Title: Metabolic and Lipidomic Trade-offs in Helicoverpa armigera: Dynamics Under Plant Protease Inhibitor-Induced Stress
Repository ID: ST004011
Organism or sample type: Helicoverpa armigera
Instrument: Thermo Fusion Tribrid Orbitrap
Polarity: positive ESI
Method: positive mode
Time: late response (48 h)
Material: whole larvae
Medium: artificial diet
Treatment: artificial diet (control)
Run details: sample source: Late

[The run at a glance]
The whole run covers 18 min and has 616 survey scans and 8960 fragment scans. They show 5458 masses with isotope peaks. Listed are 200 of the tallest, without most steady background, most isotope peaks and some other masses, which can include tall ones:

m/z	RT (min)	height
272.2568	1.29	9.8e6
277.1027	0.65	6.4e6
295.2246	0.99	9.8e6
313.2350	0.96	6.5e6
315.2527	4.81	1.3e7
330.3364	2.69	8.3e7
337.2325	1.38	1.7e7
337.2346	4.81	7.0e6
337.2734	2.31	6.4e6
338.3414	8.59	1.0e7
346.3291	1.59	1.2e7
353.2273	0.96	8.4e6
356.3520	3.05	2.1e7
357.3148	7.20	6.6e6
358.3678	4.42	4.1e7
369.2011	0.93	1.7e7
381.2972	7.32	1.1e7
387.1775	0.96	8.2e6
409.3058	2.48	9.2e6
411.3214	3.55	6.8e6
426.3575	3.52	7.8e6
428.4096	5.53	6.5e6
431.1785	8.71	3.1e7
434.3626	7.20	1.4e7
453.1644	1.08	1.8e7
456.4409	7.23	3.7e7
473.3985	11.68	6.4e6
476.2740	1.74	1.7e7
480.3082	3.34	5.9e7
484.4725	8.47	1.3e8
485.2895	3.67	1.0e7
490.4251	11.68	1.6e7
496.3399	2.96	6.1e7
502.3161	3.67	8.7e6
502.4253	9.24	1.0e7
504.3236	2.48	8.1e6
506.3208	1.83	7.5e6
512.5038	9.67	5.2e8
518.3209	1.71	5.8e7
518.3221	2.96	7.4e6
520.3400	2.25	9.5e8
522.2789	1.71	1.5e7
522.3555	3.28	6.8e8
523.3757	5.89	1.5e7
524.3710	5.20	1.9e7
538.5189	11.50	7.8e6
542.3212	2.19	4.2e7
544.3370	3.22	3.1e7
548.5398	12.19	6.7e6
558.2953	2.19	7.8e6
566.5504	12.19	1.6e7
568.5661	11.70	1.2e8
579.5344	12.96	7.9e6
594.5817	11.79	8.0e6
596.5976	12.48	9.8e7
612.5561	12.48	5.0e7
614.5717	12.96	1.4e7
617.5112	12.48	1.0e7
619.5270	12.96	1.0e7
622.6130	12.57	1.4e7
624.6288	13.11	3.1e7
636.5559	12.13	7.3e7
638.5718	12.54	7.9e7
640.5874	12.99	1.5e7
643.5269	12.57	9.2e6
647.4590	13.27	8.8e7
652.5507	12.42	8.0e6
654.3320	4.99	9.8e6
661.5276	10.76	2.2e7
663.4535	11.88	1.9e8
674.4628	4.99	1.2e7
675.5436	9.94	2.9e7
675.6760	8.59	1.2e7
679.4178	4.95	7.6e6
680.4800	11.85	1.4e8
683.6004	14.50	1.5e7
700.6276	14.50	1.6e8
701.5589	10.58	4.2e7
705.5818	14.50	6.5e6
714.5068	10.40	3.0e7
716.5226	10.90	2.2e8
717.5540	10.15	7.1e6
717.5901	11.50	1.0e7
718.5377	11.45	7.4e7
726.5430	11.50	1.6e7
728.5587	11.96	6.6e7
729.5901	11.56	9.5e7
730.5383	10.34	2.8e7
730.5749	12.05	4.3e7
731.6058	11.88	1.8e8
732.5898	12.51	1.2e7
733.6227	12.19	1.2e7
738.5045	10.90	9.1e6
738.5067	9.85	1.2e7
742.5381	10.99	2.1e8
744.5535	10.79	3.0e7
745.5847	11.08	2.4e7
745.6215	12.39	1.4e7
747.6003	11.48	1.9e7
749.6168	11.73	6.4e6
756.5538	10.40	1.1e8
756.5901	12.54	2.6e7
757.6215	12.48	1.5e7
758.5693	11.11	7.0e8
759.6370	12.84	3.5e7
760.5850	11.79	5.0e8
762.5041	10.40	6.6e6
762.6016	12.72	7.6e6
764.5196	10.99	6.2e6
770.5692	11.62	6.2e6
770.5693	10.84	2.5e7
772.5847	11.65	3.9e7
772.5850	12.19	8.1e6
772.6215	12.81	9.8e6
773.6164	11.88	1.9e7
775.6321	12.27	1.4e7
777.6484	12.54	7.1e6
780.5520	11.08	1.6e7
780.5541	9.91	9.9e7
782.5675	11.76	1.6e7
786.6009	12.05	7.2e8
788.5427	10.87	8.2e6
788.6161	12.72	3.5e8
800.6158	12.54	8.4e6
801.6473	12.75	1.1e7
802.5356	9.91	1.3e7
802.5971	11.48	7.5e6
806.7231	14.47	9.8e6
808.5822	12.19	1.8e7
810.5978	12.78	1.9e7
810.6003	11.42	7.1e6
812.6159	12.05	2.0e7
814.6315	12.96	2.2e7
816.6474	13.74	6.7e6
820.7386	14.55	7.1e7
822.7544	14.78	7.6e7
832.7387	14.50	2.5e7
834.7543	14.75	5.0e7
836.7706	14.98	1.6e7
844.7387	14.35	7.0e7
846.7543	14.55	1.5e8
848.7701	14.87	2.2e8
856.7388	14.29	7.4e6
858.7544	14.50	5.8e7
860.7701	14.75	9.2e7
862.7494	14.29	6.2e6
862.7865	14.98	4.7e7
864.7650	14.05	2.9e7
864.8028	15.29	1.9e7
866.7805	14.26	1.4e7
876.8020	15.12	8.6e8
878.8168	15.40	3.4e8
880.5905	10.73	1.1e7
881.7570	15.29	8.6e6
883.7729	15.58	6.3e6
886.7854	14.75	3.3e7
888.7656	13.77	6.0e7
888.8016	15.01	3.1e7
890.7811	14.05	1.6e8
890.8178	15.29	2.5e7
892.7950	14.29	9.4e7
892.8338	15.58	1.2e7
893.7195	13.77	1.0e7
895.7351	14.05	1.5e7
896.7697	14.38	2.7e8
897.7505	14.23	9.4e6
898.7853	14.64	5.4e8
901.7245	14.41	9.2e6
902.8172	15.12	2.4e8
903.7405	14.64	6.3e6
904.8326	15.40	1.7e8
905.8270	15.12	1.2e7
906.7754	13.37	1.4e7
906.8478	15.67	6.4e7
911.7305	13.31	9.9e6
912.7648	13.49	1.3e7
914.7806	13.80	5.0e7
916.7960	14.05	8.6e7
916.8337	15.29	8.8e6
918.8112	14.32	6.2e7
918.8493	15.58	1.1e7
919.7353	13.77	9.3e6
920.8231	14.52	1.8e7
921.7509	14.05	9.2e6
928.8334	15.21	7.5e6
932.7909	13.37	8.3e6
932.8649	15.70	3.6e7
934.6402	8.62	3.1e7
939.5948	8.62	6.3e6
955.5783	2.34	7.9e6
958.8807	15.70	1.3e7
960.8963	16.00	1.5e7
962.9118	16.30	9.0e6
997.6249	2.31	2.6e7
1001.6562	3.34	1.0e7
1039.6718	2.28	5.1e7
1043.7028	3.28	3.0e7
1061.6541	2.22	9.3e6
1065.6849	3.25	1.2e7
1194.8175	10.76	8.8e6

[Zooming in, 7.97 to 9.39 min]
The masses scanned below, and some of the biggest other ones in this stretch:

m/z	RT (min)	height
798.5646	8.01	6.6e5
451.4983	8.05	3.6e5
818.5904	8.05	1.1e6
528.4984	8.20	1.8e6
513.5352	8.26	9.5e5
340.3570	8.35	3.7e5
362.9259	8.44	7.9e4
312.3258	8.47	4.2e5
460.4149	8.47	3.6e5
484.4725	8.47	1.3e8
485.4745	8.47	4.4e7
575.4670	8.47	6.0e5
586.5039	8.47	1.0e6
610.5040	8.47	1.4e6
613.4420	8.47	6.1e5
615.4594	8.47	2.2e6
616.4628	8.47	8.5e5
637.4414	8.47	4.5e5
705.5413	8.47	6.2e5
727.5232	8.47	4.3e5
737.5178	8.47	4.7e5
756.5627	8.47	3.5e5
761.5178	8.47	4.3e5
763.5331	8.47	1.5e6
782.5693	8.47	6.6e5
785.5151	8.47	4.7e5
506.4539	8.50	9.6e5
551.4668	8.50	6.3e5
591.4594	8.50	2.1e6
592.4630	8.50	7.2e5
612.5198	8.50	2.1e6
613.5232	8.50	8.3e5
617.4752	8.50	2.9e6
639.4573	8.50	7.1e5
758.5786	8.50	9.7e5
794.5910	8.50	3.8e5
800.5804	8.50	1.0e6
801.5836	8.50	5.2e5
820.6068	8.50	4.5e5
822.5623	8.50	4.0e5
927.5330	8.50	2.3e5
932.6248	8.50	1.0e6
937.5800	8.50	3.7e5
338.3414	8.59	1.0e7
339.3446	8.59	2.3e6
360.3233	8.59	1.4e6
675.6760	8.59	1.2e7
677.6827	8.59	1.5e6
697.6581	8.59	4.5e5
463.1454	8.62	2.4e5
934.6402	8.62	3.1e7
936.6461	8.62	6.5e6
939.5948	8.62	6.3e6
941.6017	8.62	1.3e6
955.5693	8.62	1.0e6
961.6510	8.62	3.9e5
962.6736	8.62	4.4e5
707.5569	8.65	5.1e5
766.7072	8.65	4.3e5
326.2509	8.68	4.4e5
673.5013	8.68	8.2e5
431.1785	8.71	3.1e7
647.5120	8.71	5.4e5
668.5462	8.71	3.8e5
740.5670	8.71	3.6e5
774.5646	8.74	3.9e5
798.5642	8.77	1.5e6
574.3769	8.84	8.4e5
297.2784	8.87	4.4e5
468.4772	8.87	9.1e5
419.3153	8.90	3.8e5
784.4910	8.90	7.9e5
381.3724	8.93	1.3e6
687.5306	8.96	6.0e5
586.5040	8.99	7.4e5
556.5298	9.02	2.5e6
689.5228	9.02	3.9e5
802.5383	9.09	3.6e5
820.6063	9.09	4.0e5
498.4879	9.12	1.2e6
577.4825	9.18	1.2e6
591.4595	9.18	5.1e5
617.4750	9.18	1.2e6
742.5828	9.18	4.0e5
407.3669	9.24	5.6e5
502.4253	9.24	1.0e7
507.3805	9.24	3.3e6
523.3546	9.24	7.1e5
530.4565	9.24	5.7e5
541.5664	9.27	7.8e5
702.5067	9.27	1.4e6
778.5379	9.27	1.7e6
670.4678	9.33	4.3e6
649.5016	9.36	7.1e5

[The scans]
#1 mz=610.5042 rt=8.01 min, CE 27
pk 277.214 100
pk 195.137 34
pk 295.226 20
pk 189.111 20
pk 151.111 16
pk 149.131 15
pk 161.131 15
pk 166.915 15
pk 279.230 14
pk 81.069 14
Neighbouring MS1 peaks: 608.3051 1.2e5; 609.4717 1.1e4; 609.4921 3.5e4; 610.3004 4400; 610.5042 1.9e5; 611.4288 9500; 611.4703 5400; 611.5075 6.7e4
Fragment formulas: 295.226 C18H31O3+, 277.214 C18H29O2+, 195.137 C12H19O2+, 189.111 C9H17O4+. Likely formula C36H64O6 ([M+NH4]+, ion C36H68NO6+).

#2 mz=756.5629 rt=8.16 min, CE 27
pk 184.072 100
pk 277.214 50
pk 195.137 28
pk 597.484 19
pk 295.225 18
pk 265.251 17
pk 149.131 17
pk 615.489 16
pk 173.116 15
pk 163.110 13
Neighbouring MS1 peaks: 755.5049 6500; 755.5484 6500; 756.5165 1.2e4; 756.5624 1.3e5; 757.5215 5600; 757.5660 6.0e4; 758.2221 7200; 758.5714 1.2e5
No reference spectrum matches. Formula: undetermined. By mass alone: 149.131 C11H17+.

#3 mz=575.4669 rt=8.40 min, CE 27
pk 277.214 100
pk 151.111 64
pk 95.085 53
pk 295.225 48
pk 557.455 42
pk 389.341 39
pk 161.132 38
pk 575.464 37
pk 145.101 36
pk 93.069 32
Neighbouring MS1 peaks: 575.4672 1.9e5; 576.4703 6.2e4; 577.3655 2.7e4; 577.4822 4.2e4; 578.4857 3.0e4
This mass peaks at the same time as that of scan 1, and the two masses fit one molecule, C36H64O6, as [M+NH4]+ there and [M+H-H2O]+ here. The ion is then C36H63O5+.

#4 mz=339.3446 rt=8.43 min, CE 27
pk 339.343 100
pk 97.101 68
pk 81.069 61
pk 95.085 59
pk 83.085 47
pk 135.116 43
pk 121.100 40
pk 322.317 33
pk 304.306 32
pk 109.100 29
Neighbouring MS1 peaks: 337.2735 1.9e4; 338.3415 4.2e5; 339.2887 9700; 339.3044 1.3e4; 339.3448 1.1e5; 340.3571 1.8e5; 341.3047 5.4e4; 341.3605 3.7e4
Tentatively the lipid FA 22:1 amide (C22H43NO, [M+H]+). What was isolated is the M+1 isotope of that ion.

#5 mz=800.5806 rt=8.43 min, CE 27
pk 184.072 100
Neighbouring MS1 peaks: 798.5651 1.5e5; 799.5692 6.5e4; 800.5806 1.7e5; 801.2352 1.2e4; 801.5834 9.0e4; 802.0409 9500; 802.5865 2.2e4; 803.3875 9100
Tentative composition C44H83NO9P+.

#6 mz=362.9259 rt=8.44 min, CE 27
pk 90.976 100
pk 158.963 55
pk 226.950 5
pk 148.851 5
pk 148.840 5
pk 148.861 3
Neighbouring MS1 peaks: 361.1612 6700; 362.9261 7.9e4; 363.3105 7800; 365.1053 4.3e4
Likely salt cluster ion.

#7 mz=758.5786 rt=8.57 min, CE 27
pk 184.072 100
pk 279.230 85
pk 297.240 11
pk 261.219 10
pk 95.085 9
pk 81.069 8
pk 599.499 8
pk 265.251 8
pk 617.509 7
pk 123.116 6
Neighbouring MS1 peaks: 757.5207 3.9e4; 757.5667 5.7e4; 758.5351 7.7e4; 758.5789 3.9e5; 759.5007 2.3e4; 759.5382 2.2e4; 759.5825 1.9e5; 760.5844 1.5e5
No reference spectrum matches. Formula: undetermined. By mass alone: 123.116 C9H15+, 95.085 C7H11+, 81.069 C6H9+.

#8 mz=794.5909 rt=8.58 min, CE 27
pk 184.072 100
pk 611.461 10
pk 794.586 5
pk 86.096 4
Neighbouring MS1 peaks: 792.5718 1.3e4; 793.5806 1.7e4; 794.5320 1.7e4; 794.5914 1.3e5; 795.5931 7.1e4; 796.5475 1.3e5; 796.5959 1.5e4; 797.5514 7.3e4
Peaks explained: 611.461 C32H68O8P+, 184.072 C5H15NO4P+. Tentatively the lipid PC O-34:1;O3 (C42H84NO10P, [M+H]+).

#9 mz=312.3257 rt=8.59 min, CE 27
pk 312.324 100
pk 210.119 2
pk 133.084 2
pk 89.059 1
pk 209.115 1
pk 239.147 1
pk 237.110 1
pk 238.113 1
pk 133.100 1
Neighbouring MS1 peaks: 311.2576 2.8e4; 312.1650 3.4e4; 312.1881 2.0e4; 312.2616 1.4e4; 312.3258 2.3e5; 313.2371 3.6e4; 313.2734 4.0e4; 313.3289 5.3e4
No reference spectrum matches. Formula: undetermined. By mass alone: 89.059 C4H9O2+. Often a marker: 89.059 (polyethylene glycol unit); isomers are possible.

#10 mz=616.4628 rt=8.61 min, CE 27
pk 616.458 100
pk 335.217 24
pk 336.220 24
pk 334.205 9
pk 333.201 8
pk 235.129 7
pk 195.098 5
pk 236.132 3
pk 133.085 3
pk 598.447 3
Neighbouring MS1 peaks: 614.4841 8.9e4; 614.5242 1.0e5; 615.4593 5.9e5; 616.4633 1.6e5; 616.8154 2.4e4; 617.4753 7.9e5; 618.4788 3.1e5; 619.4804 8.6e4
Likely formula C36H64O6 ([M+Na]+, ion C36H64NaO6+). What was isolated is the M+1 isotope of that ion.

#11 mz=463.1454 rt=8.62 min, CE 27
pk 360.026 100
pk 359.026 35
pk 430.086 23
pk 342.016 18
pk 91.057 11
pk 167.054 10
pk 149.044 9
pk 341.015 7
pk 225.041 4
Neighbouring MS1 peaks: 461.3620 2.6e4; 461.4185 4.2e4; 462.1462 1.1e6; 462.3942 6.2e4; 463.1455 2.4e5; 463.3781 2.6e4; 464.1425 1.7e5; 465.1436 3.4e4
Likely siloxane background ion. A better scan would help confirm this.

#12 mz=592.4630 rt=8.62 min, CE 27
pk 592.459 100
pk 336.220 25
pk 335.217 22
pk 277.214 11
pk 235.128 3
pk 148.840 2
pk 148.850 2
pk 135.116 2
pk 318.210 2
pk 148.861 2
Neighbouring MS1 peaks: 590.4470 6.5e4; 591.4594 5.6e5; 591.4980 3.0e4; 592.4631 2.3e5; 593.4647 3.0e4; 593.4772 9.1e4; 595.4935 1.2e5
Composition C34H64NaO6+; not identified further. What was isolated is the M+1 isotope of that ion.

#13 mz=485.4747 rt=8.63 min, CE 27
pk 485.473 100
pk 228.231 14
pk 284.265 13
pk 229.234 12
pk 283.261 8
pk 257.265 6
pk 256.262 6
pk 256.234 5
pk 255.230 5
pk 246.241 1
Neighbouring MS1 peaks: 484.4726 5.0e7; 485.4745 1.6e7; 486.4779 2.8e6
Tentative composition C30H62NO3+. What was isolated is the M+1 isotope of that ion.

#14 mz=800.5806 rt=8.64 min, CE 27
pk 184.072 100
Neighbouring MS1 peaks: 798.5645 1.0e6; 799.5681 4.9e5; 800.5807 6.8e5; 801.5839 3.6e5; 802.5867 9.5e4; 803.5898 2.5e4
Tentative composition C44H83NO9P+.

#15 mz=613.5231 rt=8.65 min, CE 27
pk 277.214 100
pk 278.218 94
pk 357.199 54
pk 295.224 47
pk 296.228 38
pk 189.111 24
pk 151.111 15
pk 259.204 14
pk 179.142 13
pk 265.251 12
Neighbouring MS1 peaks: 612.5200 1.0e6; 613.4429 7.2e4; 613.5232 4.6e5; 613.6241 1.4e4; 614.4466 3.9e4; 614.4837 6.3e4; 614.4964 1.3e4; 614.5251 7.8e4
Likely formula C36H66O6 ([M+NH4]+, ion C36H70NO6+). What was isolated is the M+1 isotope of that ion.

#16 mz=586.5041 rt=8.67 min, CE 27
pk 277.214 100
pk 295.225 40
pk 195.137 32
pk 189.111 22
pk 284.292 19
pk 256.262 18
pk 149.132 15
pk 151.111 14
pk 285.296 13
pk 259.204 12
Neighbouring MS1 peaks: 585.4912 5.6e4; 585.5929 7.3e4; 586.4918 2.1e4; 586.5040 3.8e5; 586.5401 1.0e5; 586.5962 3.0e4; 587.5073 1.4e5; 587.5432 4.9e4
Fragments: 295.225 C18H31O3+, 277.214 C18H29O2+. Likely formula C34H64O6 ([M+NH4]+, ion C34H68NO6+).

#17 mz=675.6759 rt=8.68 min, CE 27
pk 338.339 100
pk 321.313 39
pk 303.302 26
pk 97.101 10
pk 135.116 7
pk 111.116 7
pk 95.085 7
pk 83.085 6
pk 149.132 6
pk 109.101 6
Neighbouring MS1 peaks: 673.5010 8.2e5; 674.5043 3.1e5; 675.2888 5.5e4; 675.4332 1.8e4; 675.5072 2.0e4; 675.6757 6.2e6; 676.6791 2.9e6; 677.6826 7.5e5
Peaks explained: 338.339 C22H44NO+, 321.313 C22H41O+, 303.302 C22H39+, 135.116 C10H15+, 111.116 C8H15+, 97.101 C7H13+. Composition C44H87N2O2+; not identified further.

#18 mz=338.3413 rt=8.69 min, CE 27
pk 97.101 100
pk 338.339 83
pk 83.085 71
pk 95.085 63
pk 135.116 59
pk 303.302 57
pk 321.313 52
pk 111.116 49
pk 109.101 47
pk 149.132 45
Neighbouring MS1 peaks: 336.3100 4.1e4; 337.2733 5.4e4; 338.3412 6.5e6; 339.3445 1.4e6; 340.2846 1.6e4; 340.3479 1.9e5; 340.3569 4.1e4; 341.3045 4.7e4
Fragments: 97.101 C7H13+, 95.085 C7H11+, 83.085 C6H11+. Composition C22H44NO+; not identified further. May be an in-source fragment.

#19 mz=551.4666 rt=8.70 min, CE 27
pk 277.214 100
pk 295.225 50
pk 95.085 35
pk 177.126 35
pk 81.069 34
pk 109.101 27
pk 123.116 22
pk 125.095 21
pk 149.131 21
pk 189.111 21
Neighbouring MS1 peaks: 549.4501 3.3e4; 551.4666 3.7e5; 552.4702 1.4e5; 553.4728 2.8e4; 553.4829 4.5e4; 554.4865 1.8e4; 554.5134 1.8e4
Comes out with scan 16, and together they fit one molecule, C34H64O6, as [M+NH4]+ there and [M+H-H2O]+ here. The ion is then C34H63O5+.

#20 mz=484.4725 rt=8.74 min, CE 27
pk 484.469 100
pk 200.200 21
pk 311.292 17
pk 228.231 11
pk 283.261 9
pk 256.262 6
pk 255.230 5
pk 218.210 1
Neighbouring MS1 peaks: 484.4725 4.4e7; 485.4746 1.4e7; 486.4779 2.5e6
Tentative composition C30H62NO3+. A better scan would help confirm this.

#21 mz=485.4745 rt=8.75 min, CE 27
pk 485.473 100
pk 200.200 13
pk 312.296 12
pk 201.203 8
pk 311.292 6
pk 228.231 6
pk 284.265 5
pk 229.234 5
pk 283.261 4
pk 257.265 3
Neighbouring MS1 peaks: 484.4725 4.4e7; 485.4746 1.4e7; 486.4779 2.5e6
Tentative composition C30H62NO3+. What was isolated is the M+1 isotope of that ion.

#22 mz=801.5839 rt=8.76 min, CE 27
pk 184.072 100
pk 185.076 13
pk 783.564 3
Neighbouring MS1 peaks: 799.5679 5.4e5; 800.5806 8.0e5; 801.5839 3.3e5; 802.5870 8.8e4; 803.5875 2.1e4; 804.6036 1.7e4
Tentative composition C44H83NO9P+. What was isolated is the M+1 isotope of that ion.

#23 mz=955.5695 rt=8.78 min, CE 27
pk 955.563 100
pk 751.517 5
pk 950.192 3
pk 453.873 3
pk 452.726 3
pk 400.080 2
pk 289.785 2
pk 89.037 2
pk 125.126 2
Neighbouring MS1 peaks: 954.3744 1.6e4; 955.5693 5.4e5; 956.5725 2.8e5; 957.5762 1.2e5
Tentative composition C56H84KO10+. This ion alone may not settle the call.

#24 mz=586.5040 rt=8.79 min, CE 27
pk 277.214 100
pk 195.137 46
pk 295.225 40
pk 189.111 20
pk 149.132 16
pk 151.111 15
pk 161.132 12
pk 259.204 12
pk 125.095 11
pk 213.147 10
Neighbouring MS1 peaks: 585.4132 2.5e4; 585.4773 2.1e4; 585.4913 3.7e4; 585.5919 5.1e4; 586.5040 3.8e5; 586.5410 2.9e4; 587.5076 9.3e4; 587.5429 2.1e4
Fragments: 277.214 C18H29O2+, 195.137 C12H19O2+. Likely formula C34H64O6 ([M+NH4]+, ion C34H68NO6+). Likely class: Fatty Acyls.

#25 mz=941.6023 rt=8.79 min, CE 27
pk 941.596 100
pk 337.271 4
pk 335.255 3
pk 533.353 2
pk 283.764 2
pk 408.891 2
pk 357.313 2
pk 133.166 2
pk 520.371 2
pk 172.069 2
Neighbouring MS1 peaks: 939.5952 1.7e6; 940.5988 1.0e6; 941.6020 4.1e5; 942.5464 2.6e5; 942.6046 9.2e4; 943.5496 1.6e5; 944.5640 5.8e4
Tentatively CC(C)(C)c1cc(CCC(=O)OCC(CO)(COC(=O)CCc2cc(C(C)(C)C)c(O)c(C(C)(C)C)c2)COC(=O)CCc2cc(C(C)(C)C)c(O)c(C(C)(C)C)c2)cc(C(C)(C)C)c1O (C56H84O10, [M+Na]+). What was isolated is the M+2 isotope of that ion.

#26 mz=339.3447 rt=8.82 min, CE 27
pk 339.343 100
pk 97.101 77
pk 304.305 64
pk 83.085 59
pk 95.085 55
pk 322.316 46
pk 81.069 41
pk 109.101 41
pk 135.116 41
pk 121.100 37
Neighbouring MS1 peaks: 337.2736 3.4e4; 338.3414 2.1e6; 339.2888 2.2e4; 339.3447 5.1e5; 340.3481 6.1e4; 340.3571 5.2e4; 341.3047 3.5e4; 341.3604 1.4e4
Tentatively the lipid FA 22:1 amide (C22H43NO, [M+H]+). What was isolated is the M+1 isotope of that ion.

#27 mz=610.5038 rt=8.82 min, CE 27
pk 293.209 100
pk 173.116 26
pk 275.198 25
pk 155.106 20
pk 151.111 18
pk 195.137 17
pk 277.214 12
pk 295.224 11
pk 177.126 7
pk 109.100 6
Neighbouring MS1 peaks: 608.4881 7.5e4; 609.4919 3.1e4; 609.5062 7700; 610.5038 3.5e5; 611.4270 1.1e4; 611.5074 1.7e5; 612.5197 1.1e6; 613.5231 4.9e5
Likely formula C36H64O6 ([M+NH4]+, ion C36H68NO6+). A better scan would help confirm this.

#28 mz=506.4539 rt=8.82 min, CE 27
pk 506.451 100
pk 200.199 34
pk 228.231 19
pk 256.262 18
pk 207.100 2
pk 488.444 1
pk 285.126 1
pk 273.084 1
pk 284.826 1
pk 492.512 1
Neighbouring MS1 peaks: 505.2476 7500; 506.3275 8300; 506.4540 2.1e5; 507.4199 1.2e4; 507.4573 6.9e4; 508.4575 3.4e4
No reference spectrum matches. Formula candidates: C30H61NNaO3+ 0.29.

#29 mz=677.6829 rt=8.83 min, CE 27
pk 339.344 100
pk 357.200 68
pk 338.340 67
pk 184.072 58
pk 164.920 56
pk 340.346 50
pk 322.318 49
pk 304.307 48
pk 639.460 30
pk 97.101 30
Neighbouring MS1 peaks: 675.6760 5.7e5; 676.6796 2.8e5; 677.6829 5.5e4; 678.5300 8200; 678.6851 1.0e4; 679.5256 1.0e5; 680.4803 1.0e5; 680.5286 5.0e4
Possibly a dimer of the ion at 339.344. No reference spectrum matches. Formula: undetermined. By mass alone: 97.101 C7H13+.

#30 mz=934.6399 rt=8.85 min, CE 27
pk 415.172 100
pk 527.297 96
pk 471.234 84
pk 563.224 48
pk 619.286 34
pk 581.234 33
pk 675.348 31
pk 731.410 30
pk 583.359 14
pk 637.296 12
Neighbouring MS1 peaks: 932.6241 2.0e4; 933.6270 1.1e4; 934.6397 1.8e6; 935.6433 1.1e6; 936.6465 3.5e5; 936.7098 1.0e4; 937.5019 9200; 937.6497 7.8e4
Appears at about the same time as scan 23, and together they fit one molecule, C56H84O10, as [M+K]+ there and [M+NH4]+ here. Assigned product ions: 581.234 C32H37O10+, 527.297 C31H43O7+, 471.234 C27H35O7+, 415.172 C23H27O7+. Tentatively CC(C)(C)c1cc(CCC(=O)OCC(CO)(COC(=O)CCc2cc(C(C)(C)C)c(O)c(C(C)(C)C)c2)COC(=O)CCc2cc(C(C)(C)C)c(O)c(C(C)(C)C)c2)cc(C(C)(C)C)c1O (C56H84O10, [M+NH4]+).
Ranked candidates for C56H84O10 [M+NH4]+:
CC(C)(C)c1cc(CCC(=O)OCC(CO)(COC(=O)CCc2cc(C(C)(C)C)c(O)c(C(C)(C)C)c2)COC(=O)CCc2cc(C(C)(C)C)c(O)c(C(C)(C)C)c2)cc(C(C)(C)C)c1O 70%
something else 30%

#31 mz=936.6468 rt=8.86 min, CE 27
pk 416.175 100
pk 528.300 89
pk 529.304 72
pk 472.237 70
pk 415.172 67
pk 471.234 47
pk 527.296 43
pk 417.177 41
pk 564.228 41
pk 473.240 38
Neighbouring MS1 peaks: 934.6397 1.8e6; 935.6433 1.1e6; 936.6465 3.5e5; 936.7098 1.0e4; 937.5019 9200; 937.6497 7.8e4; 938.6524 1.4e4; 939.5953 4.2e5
Tentative composition C56H88NO10+. What was isolated is the M+2 isotope of that ion.

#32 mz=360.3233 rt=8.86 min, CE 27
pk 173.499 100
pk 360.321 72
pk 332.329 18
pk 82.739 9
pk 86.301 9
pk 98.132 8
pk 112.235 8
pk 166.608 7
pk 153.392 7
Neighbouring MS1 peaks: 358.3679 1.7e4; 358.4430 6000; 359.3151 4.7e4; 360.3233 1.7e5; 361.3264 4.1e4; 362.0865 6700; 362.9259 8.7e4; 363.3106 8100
Elutes with scan 18, and the two masses fit one molecule, C22H43NO, as [M+H]+ there and [M+Na]+ here. So this ion is probably C22H43NNaO+.

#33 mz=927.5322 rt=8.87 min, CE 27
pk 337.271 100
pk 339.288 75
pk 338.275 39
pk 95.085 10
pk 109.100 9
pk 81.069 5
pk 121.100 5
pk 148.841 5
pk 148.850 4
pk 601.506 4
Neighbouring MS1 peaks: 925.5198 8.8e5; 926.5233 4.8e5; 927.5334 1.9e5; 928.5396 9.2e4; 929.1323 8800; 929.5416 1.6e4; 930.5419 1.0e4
Tentative composition C45H85O15P2+. A better scan would help confirm this.

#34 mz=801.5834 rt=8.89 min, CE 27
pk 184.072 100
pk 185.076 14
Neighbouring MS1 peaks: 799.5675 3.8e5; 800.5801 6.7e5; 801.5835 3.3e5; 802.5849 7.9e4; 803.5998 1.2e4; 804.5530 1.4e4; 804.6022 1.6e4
Probably PC 36:3;O, C44H82NO9P, as [M+H]+. What was isolated is the M+1 isotope of that ion.

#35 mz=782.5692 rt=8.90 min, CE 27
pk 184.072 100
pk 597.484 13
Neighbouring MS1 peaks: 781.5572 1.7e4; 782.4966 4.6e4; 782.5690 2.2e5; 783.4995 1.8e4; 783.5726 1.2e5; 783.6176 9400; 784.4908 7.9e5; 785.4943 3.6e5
Likely formula C44H80NO8P ([M+H]+, ion C44H81NO8P+).

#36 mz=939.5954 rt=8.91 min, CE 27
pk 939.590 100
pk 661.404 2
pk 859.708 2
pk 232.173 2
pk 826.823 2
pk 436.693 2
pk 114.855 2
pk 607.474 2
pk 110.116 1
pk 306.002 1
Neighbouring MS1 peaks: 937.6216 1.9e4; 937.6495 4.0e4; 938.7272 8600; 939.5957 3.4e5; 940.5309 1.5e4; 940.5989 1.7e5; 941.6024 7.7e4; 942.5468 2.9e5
Appears at about the same time as scan 30, and the two masses fit one molecule, C56H84O10, as [M+NH4]+ there and [M+Na]+ here. The ion is then C56H84NaO10+.

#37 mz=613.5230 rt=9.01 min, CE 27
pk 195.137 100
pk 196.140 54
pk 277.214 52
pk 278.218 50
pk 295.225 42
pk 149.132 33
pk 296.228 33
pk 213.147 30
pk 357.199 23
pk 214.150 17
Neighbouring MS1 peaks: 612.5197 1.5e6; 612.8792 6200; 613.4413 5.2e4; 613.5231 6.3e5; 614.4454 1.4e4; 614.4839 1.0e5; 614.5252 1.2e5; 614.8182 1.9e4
Tentative composition C36H70NO6+. What was isolated is the M+1 isotope of that ion.

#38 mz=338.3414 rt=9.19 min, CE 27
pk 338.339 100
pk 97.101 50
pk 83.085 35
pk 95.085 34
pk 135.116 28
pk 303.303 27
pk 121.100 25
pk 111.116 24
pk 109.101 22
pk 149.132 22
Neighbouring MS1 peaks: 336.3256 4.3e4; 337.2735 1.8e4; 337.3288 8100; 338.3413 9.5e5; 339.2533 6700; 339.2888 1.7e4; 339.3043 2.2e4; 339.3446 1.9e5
Peaks explained: 97.101 C7H13+, 95.085 C7H11+, 83.085 C6H11+. Composition C22H44NO+; not identified further. May be an in-source fragment.

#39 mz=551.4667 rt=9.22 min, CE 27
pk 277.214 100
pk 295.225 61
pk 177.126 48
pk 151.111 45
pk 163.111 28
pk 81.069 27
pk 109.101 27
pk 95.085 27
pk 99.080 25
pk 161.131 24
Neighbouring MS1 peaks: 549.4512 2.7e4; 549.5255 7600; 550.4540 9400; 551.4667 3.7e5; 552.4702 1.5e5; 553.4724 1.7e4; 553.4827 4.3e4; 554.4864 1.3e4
This mass peaks at the same time as that of scan 16, and together they fit one molecule, C34H64O6, as [M+NH4]+ there and [M+H-H2O]+ here. So this ion is probably C34H63O5+.

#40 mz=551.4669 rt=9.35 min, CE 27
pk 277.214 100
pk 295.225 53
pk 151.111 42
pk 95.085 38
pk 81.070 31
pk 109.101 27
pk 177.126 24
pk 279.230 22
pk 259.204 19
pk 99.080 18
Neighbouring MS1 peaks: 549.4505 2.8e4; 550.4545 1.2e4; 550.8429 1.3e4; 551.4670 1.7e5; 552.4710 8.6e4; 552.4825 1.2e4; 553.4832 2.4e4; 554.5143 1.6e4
This mass peaks at the same time as that of scan 16, and together they fit one molecule, C34H64O6, as [M+NH4]+ there and [M+H-H2O]+ here. So this ion is probably C34H63O5+.

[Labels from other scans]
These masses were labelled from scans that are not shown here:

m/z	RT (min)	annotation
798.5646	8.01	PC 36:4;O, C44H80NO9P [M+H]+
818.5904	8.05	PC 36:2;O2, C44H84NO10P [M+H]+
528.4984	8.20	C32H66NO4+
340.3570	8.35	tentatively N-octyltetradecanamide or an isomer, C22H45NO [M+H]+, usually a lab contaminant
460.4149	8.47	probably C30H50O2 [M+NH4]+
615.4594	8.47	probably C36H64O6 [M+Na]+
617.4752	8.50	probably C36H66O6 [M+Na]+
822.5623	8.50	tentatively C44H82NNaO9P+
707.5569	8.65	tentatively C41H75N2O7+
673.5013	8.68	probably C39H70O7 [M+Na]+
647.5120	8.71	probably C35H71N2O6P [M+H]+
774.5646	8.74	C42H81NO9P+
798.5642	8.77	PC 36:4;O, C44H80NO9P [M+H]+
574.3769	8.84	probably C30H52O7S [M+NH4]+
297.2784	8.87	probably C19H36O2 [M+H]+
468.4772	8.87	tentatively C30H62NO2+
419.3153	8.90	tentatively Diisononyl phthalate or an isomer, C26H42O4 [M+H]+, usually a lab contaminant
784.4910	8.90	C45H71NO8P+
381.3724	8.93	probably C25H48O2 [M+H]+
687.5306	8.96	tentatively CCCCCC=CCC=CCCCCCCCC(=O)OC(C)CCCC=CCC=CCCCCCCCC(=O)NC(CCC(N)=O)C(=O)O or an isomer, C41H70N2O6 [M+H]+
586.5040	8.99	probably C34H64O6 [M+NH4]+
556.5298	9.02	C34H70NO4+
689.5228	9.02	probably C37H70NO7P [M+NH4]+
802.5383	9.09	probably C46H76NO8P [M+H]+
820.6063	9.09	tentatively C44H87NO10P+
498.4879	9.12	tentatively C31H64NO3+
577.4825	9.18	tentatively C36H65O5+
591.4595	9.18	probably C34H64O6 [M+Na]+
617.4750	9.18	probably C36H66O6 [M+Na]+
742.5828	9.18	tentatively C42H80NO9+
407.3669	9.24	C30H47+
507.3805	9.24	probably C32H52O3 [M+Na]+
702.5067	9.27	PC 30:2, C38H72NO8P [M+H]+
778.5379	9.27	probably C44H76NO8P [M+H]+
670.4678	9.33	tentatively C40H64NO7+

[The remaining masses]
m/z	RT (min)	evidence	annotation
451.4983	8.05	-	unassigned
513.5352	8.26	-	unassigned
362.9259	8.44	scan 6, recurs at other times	probably a salt cluster ion (perhaps background, or a peak's tail)
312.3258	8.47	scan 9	unassigned
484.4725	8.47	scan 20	tentatively C30H62NO3+
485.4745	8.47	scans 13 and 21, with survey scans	probably an isotope peak of 484.4725
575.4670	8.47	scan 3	tentatively C36H63O5+
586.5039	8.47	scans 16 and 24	probably C34H64O6 [M+NH4]+
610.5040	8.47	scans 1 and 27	probably C36H64O6 [M+NH4]+
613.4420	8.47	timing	probably [M+2Na-H]+ of the molecule that gives 586.5039 (C34H64O6)
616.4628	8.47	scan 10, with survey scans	probably an isotope peak of 615.4594
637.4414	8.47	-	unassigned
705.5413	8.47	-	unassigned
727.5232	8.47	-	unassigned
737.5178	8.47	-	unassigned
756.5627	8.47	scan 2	unassigned
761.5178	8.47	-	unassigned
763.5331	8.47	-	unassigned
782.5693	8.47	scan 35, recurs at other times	probably C44H80NO8P [M+H]+ (perhaps background, or a peak's tail)
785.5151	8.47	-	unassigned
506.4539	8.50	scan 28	unassigned
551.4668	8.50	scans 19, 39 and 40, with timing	probably [M+H-H2O]+ of the molecule that gives 586.5039 (C34H64O6)
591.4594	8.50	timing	probably [M+Na]+ of the molecule that gives 586.5039 (C34H64O6)
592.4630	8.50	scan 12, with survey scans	probably an isotope peak of 591.4594
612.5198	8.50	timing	probably [M+NH4]+ of the molecule that gives 617.4752 (C36H66O6)
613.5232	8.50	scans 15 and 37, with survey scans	probably an isotope peak of 612.5198
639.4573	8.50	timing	probably [M+2Na-H]+ of the molecule that gives 617.4752 (C36H66O6)
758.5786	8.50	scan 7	unassigned
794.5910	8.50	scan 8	tentatively PC O-34:1;O3, C42H84NO10P [M+H]+
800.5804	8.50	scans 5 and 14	tentatively C44H83NO9P+
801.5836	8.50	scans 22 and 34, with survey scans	probably an isotope peak of 800.5804
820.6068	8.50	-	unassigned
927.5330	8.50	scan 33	tentatively C45H85O15P2+
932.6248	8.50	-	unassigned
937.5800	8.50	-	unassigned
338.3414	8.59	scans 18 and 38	C22H44NO+, which with 360.3233, 675.6760 and 697.6581 fits [M+H]+ of C22H43NO
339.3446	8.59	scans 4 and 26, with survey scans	probably an isotope peak of 338.3414
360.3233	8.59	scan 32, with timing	probably [M+Na]+ of the molecule that gives 338.3414 (C22H43NO)
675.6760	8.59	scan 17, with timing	probably [2M+H]+ of the molecule that gives 338.3414 (C22H43NO)
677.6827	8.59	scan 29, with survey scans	probably an isotope peak of 675.6760
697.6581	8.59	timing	probably [2M+Na]+ of the molecule that gives 338.3414 (C22H43NO)
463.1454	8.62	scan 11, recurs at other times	probably a siloxane background ion (perhaps background, or a peak's tail)
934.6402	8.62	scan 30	tentatively CC(C)(C)c1cc(CCC(=O)OCC(CO)(COC(=O)CCc2cc(C(C)(C)C)c(O)c(C(C)(C)C)c2)COC(=O)CCc2cc(C(C)(C)C)c(O)c(C(C)(C)C)c2)cc(C(C)(C)C)c1O, C56H84O10 [M+NH4]+, usually a lab contaminant
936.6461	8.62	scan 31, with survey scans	probably an isotope peak of 934.6402
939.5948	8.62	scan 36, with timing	probably [M+Na]+ of the molecule that gives 934.6402 (C56H84O10), usually a lab contaminant
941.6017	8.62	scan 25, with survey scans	probably an isotope peak of 939.5948
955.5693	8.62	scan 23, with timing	probably [M+K]+ of the molecule that gives 934.6402 (C56H84O10), usually a lab contaminant
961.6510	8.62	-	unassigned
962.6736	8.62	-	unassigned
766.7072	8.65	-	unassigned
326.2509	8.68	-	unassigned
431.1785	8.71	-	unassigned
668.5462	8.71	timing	probably [M+NH4]+ of the molecule that gives 673.5013 (C39H70O7)
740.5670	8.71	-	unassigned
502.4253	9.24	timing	probably [M+NH4]+ of the molecule that gives 507.3805 (C32H52O3)
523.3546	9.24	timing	probably [M+K]+ of the molecule that gives 507.3805 (C32H52O3)
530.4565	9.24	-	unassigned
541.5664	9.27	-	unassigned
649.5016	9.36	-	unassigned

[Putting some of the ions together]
- At 8.47 min, 4 masses probably come from one molecule, C34H64O6: 586.5039 [M+NH4]+, 591.4594 [M+Na]+, 551.4668 [M+H-H2O]+ and 613.4420 [M+2Na-H]+.
- At 8.50 min, 3 masses probably come from one molecule, C36H66O6: 617.4752 [M+Na]+, 612.5198 [M+NH4]+ and 639.4573 [M+2Na-H]+.
- At 8.59 min, 4 masses probably come from one molecule, C22H43NO: 338.3414 [M+H]+, 360.3233 [M+Na]+, 675.6760 [2M+H]+ and 697.6581 [2M+Na]+.
- At 8.62 min, 3 masses probably come from one molecule, tentatively CC(C)(C)c1cc(CCC(=O)OCC(CO)(COC(=O)CCc2cc(C(C)(C)C)c(O)c(C(C)(C)C)c2)COC(=O)CCc2cc(C(C)(C)C)c(O)c(C(C)(C)C)c2)cc(C(C)(C)C)c1O (C56H84O10), usually a lab contaminant: 934.6402 [M+NH4]+, 939.5948 [M+Na]+ and 955.5693 [M+K]+.
- At 8.68 min, 2 masses probably come from one molecule, C39H70O7: 673.5013 [M+Na]+ and 668.5462 [M+NH4]+.
- At 9.24 min, 3 masses probably come from one molecule, C32H52O3: 507.3805 [M+Na]+, 502.4253 [M+NH4]+ and 523.3546 [M+K]+.